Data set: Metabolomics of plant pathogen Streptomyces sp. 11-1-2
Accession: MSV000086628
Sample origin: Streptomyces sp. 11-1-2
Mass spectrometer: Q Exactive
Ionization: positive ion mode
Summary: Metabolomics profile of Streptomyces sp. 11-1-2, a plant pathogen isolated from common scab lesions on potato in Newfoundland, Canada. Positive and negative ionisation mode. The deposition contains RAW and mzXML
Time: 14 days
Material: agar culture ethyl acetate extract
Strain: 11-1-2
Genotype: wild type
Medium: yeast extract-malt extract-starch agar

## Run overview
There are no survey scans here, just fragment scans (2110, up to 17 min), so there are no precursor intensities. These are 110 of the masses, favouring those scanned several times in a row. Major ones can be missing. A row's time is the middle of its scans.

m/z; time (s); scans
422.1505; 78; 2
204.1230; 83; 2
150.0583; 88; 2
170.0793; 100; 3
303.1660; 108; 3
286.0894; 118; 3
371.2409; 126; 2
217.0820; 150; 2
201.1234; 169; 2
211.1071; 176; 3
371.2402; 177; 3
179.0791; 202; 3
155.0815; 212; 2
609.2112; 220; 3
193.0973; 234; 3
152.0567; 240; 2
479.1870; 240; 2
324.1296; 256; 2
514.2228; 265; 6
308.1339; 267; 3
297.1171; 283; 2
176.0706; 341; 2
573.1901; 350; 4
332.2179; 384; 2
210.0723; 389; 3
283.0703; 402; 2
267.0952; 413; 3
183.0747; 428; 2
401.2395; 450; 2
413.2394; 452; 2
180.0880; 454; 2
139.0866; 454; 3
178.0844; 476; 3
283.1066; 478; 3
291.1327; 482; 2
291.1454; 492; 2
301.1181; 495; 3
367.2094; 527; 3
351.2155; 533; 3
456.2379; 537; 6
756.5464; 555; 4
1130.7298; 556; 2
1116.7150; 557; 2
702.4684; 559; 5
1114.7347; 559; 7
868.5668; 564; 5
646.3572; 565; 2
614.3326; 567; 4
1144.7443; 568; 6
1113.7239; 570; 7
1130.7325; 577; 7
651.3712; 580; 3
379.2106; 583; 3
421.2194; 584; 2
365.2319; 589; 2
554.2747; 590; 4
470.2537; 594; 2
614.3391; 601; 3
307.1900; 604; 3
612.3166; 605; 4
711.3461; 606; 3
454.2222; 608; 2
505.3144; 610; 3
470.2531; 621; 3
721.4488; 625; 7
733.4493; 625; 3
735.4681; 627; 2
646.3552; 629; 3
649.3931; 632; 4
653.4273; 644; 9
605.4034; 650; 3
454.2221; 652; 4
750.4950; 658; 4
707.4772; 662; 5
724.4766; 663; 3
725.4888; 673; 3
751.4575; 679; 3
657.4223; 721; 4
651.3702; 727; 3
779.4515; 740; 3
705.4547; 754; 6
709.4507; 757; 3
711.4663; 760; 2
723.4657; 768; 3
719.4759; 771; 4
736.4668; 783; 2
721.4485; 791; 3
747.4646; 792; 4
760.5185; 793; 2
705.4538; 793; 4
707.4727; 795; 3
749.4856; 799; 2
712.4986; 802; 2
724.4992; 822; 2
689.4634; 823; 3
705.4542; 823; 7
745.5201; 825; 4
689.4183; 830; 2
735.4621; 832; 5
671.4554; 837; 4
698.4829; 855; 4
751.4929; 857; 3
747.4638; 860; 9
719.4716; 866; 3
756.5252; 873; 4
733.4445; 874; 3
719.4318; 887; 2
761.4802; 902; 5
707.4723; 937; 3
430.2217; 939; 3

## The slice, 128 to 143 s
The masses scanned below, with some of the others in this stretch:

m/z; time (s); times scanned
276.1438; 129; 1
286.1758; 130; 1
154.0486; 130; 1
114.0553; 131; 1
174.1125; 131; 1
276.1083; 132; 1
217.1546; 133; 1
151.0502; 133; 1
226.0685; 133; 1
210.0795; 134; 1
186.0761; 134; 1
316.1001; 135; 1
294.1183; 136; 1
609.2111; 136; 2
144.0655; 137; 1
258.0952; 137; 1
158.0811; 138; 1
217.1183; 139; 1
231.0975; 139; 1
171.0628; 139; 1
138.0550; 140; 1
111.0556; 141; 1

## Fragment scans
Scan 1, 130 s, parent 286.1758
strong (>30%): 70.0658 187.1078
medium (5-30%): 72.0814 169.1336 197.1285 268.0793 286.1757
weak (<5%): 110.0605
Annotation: Tentatively Val-Pro-Ala, CC(NC(=O)C1CCCN1C(=O)C(N)C(C)C)C(=O)O or a related isomer (C13H23N3O4, [M+H]+).
Fragment ions:
70.0658: C4H8N+
72.0814: C4H10N+
169.1336: C9H17N2O+
187.1078: C8H15N2O3+ loss of C5H9NO
197.1285: C10H17N2O2+ loss of C3H7NO2
286.1757: C13H24N3O4+ (precursor)

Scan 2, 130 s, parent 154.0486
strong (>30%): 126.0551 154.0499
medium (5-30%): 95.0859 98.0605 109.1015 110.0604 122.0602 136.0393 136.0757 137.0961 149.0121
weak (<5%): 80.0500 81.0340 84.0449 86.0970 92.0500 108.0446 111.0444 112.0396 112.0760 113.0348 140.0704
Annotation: Likely formula C7H7NO3 ([M+H]+, ion C7H8NO3+).
Fragment ions:
80.0500: C5H6N+ loss of C2H2O3
81.0340: C5H5O+ loss of C2H3NO2
84.0449: C4H6NO+ loss of C3H2O2
92.0500: C6H6N+ loss of CH2O3
98.0605: C5H8NO+ loss of C2O2
108.0446: C6H6NO+ loss of CH2O2
110.0604: C6H8NO+ loss of CO2
111.0444: C6H7O2+ loss of HNCO
112.0396: C5H6NO2+ loss of C2H2O
126.0551: C6H8NO2+ loss of CO
136.0393: C7H6NO2+ loss of H2O
154.0499: C7H8NO3+ (precursor)

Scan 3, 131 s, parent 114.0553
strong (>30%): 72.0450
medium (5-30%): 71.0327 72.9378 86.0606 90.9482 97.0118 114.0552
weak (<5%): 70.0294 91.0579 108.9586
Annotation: Likely formula C5H7NO2 ([M+H]+, ion C5H8NO2+).
Fragment ions:
70.0294: C3H4NO+ loss of C2H4O
72.0450: C3H6NO+ loss of C2H2O
86.0606: C4H8NO+ loss of CO
114.0552: C5H8NO2+ (precursor)

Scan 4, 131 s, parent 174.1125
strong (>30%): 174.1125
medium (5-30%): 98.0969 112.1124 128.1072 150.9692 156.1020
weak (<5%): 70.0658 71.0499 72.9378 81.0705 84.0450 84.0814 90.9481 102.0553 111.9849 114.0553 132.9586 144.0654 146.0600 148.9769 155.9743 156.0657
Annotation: Likely formula C8H15NO3 ([M+H]+, ion C8H16NO3+).
Fragment ions:
70.0658: C4H8N+
71.0499: C4H7O+
81.0705: C6H9+ loss of C2H7NO3
84.0450: C4H6NO+ loss of C4H10O2
84.0814: C5H10N+ loss of C3H6O3
98.0969: C6H12N+ loss of C2H4O3
102.0553: C4H8NO2+ loss of C4H8O
112.1124: C7H14N+ loss of CH2O3
114.0553: C5H8NO2+ loss of C3H8O
128.1072: C7H14NO+ loss of CH2O2
144.0654: C6H10NO3+ loss of C2H6
156.1020: C8H14NO2+ loss of H2O
174.1125: C8H16NO3+ (precursor)

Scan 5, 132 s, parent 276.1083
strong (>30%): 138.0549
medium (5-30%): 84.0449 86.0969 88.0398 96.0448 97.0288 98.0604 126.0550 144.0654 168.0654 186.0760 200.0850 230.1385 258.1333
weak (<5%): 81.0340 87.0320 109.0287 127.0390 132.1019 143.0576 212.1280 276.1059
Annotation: Tentatively N-Acetylmuramic Acid, CC(=O)NC1C(O)OC(CO)C(O)C1OC(C)C(=O)O (C11H19NO8, [M+H-H2O]+). Likely class: Organooxygen compounds.
Chance of each structure:
N-Acetylmuramic Acid, CC(=O)NC1C(O)OC(CO)C(O)C1OC(C)C(=O)O as [M+H-H2O]+ (69%)
CC(O)=NC1C2OCC(O2)C(O)C1OC(C)C(=O)O as [M+H]+ (17%)
not listed (14%)
Fragment ions:
84.0449: C4H6NO+
86.0969: C5H12N+
88.0398: C3H6NO2+
96.0448: C5H6NO+
97.0288: C5H5O2+
98.0604: C5H8NO+
109.0287: C6H5O2+
126.0550: C6H8NO2+
127.0390: C6H7O3+
132.1019: C6H14NO2+
138.0549: C7H8NO2+
144.0654: C6H10NO3+
168.0654: C8H10NO3+
186.0760: C8H12NO4+ loss of C3H6O3
276.1059: C11H18NO7+ (precursor)

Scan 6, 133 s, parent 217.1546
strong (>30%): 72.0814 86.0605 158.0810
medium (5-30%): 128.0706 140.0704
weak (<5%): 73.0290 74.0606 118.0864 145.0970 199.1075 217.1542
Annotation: Likely formula C10H20N2O3 ([M+H]+, ion C10H21N2O3+). Likely class: Carboxylic acids and derivatives.
Fragment ions:
72.0814: C4H10N+
86.0605: C4H8NO+
128.0706: C6H10NO2+ loss of C4H11NO
140.0704: C7H10NO2+
158.0810: C7H12NO3+ loss of C3H9N
217.1542: C10H21N2O3+ (precursor)

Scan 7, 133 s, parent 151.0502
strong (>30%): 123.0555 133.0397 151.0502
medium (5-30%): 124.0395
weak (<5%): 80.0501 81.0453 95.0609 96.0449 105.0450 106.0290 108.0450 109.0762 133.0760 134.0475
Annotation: Likely formula C7H6N2O2 ([M+H]+, ion C7H7N2O2+).
Fragment ions:
80.0501: C5H6N+ loss of C2HNO2
96.0449: C5H6NO+ loss of C2HNO
123.0555: C6H7N2O+ loss of CO
124.0395: C6H6NO2+ loss of HCN
133.0397: C7H5N2O+ loss of H2O
151.0502: C7H7N2O2+ (precursor)

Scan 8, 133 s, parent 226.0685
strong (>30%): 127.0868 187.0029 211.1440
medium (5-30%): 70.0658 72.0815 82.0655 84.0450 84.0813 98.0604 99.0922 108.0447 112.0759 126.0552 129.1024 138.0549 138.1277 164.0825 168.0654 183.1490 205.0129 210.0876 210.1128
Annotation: Tentative composition C8H13NNaO5+. Another ion of the same compound would help confirm this. Some main peaks are unassigned, so the spectrum may be mixed.

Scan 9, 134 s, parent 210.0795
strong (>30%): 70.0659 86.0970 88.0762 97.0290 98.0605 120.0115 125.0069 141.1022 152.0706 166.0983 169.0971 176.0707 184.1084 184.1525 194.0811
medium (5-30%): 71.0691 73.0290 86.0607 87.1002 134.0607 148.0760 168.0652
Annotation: Tentative composition C7H16NO4S+. This spectrum alone may not be enough to confirm it.

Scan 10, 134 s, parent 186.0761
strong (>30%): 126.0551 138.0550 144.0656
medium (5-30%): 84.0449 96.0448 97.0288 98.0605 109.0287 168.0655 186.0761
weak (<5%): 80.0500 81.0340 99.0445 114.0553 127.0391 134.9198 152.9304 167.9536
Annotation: The ion is C8H12NO4+. Likely class: Organooxygen compounds.
Fragment ions:
81.0340: C5H5O+
84.0449: C4H6NO+
96.0448: C5H6NO+ loss of C3H6O3
97.0288: C5H5O2+ loss of C3H7NO2
98.0605: C5H8NO+ loss of C3H4O3
109.0287: C6H5O2+ loss of C2H7NO2
126.0551: C6H8NO2+ loss of C2H4O2
138.0550: C7H8NO2+ loss of CH4O2
144.0656: C6H10NO3+ loss of C2H2O
168.0655: C8H10NO3+ loss of H2O
186.0761: C8H12NO4+ (precursor)

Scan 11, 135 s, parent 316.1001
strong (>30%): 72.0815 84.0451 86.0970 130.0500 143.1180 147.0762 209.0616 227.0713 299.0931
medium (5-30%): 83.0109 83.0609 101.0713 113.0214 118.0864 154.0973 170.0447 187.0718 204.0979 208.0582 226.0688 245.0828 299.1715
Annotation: Tentative composition C11H19NNaO8+.

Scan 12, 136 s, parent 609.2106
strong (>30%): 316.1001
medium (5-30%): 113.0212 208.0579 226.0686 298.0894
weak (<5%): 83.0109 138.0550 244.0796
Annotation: Tentatively N-Acetylmuramic Acid, CC(=O)NC1C(O)OC(CO)C(O)C1OC(C)C(=O)O (C11H19NO8, [2M+Na]+). Likely class: Organooxygen compounds. Another ion of the same compound would help confirm this.
Fragment ions:
83.0109: C2H4NaO2+
113.0212: C3H6NaO3+
208.0579: C8H11NNaO4+
226.0686: C8H13NNaO5+
298.0894: C11H17NNaO7+
316.1001: C11H19NNaO8+

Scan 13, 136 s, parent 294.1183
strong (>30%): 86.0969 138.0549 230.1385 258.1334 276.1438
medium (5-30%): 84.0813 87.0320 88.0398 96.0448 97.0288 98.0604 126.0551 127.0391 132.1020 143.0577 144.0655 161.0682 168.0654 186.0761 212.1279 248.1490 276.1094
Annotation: Appears at about the same time as scan 12, and together they fit one molecule, C11H19NO8, as [2M+Na]+ there and [M+H]+ here. Tentatively N-Acetylmuramic Acid, CC(=O)NC1C(O)OC(CO)C(O)C1OC(C)C(=O)O (C11H19NO8, [M+H]+). Likely class: Organooxygen compounds.
Chance of each structure for C11H19NO8 [M+H]+:
N-Acetylmuramic Acid, CC(=O)NC1C(O)OC(CO)C(O)C1OC(C)C(=O)O (67%)
not listed (33%)
Fragment ions:
84.0813: C5H10N+
86.0969: C5H12N+
88.0398: C3H6NO2+
96.0448: C5H6NO+
97.0288: C5H5O2+
98.0604: C5H8NO+
126.0551: C6H8NO2+
127.0391: C6H7O3+
132.1020: C6H14NO2+
138.0549: C7H8NO2+
144.0655: C6H10NO3+
168.0654: C8H10NO3+
186.0761: C8H12NO4+

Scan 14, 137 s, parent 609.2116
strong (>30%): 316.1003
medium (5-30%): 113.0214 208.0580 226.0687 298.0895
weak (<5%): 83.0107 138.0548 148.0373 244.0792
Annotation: Tentatively N-Acetylmuramic Acid, CC(=O)NC1C(O)OC(CO)C(O)C1OC(C)C(=O)O (C11H19NO8, [2M+Na]+). Likely class: Organooxygen compounds. Another ion of the same compound would help confirm this.
Fragment ions:
83.0107: C2H4NaO2+
113.0214: C3H6NaO3+
208.0580: C8H11NNaO4+
226.0687: C8H13NNaO5+
298.0895: C11H17NNaO7+
316.1003: C11H19NNaO8+

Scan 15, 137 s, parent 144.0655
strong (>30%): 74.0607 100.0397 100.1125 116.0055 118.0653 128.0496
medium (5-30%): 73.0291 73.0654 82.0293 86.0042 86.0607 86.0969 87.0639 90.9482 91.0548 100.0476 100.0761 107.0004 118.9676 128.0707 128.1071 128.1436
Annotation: The ion is C6H10NO3+. Another ion of the same compound would help confirm this. Some main peaks are unassigned, so the spectrum may be mixed.

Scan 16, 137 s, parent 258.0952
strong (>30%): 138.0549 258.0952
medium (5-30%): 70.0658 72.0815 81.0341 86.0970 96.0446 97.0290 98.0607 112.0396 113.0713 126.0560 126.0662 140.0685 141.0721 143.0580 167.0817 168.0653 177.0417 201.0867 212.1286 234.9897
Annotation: Tentative composition C9H17NNaO6+. Another ion of the same compound would help confirm this.
Fragment ions:
70.0658: C4H8N+
72.0815: C4H10N+
81.0341: C5H5O+
86.0970: C5H12N+
96.0446: C5H6NO+
97.0290: C5H5O2+
98.0607: C5H8NO+
112.0396: C5H6NO2+
126.0560: C6H8NO2+
138.0549: C7H8NO2+
140.0685: C5H11NNaO2+
168.0653: C8H10NO3+
258.0952: C9H17NNaO6+ (precursor)

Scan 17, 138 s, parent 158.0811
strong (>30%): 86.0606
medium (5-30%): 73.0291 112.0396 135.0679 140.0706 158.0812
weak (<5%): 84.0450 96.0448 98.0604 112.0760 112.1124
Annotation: The ion is C7H12NO3+. May be an in-source fragment.
Fragment ions:
73.0291: C3H5O2+ loss of C4H7NO
86.0606: C4H8NO+ loss of C3H4O2
112.0396: C5H6NO2+ loss of C2H6O
140.0706: C7H10NO2+ loss of H2O
158.0812: C7H12NO3+ (precursor)

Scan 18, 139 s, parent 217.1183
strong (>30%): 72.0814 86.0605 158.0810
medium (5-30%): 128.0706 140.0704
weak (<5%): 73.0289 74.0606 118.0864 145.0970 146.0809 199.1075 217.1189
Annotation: Likely formula C9H16N2O4 ([M+H]+, ion C9H17N2O4+). Likely class: Carboxylic acids and derivatives.
Chance of each structure for C9H16N2O4 [M+H]+:
CC(=O)NCCCC(=O)NC(C)C(=O)O (in silico) (16%)
not listed (84%)
Fragment ions:
72.0814: C4H10N+
86.0605: C4H8NO+
118.0864: C5H12NO2+ loss of C4H5NO2
128.0706: C6H10NO2+ loss of C3H7NO2
140.0704: C7H10NO2+ loss of C2H7NO2
158.0810: C7H12NO3+ loss of C2H5NO
217.1189: C9H17N2O4+ (precursor)

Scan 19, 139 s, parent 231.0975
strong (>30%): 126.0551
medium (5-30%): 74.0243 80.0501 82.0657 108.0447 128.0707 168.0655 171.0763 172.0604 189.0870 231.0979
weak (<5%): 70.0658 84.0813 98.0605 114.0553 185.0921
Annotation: Likely formula C9H14N2O5 ([M+H]+, ion C9H15N2O5+). Likely class: Carboxylic acids and derivatives.
Fragment ions:
70.0658: C4H8N+
74.0243: C2H4NO2+
80.0501: C5H6N+
82.0657: C5H8N+
108.0447: C6H6NO+
114.0553: C5H8NO2+
126.0551: C6H8NO2+
128.0707: C6H10NO2+
168.0655: C8H10NO3+ loss of CH5NO2
171.0763: C7H11N2O3+ loss of C2H4O2
172.0604: C7H10NO4+ loss of C2H5NO
189.0870: C7H13N2O4+ loss of C2H2O
231.0979: C9H15N2O5+ (precursor)

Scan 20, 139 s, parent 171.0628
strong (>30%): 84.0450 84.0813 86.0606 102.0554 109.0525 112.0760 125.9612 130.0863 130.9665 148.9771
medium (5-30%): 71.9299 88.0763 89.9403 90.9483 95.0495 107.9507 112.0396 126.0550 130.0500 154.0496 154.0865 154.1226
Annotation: Low-mass fragments fit 130.0500 C5H8NO3+, 126.0550 C6H8NO2+, 112.0396 C5H6NO2+, 102.0554 C4H8NO2+.

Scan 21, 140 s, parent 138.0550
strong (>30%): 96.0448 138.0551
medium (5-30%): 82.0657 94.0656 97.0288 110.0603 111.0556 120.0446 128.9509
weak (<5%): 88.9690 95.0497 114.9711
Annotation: The ion is C7H8NO2+.
Chance of each structure for C7H9NO3 [M+H-H2O]+:
3-(2H-oxazin-4-yl)propanoic acid, O=C(O)CCC1=CNOC=C1 (6%)
5-acetamidopenta-2,4-dienoic acid, CC(=O)NC=CC=CC(=O)O (5%)
not listed (89%)
Fragment ions:
82.0657: C5H8N+ loss of C2O2
94.0656: C6H8N+ loss of CO2
96.0448: C5H6NO+ loss of C2H2O
97.0288: C5H5O2+ loss of C2H3N
110.0603: C6H8NO+ loss of CO
120.0446: C7H6NO+ loss of H2O
138.0551: C7H8NO2+ (precursor)

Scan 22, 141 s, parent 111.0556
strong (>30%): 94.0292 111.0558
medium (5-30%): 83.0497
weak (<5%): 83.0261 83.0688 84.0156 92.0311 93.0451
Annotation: Likely formula C5H6N2O ([M+H]+, ion C5H7N2O+).
Fragment ions:
94.0292: C5H4NO+ loss of NH3
111.0558: C5H7N2O+ (precursor)

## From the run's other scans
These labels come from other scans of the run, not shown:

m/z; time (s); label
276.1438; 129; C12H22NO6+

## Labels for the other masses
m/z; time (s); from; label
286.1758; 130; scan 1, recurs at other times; tentatively Val-Pro-Ala or an isomer, C13H23N3O4 [M+H]+ (perhaps background, or a peak's tail)
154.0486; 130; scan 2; probably C7H7NO3 [M+H]+
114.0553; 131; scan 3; probably C5H7NO2 [M+H]+
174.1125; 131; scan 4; probably C8H15NO3 [M+H]+
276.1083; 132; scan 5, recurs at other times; tentatively N-Acetylmuramic Acid, C11H19NO8 [M+H-H2O]+ (perhaps background, or a peak's tail)
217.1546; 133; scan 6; probably C10H20N2O3 [M+H]+
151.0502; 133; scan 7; probably C7H6N2O2 [M+H]+
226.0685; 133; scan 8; tentatively C8H13NNaO5+ (the spectrum may be mixed)
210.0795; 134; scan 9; tentatively C7H16NO4S+
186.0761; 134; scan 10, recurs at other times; C8H12NO4+ (perhaps background, or a peak's tail)
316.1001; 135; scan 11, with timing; probably [M+Na]+ of the molecule that gives 294.1183 (tentatively N-Acetylmuramic Acid)
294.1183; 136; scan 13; tentatively N-Acetylmuramic Acid, C11H19NO8 [M+H]+
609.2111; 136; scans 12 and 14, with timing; probably [2M+Na]+ of the molecule that gives 294.1183 (tentatively N-Acetylmuramic Acid)
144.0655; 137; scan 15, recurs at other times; probably C6H10NO3+ (the spectrum may be mixed) (perhaps background, or a peak's tail)
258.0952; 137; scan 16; tentatively C9H17NNaO6+
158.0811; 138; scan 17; C7H12NO3+
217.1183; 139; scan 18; probably C9H16N2O4 [M+H]+
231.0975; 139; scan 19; probably C9H14N2O5 [M+H]+
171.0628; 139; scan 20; unknown
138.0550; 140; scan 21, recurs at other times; C7H8NO2+ (perhaps background, or a peak's tail)
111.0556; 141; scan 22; probably C5H6N2O [M+H]+

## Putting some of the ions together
- At 136 s, 3 masses probably come from one molecule, tentatively N-Acetylmuramic Acid (C11H19NO8): 294.1183 [M+H]+, 316.1001 [M+Na]+ and 609.2111 [2M+Na]+.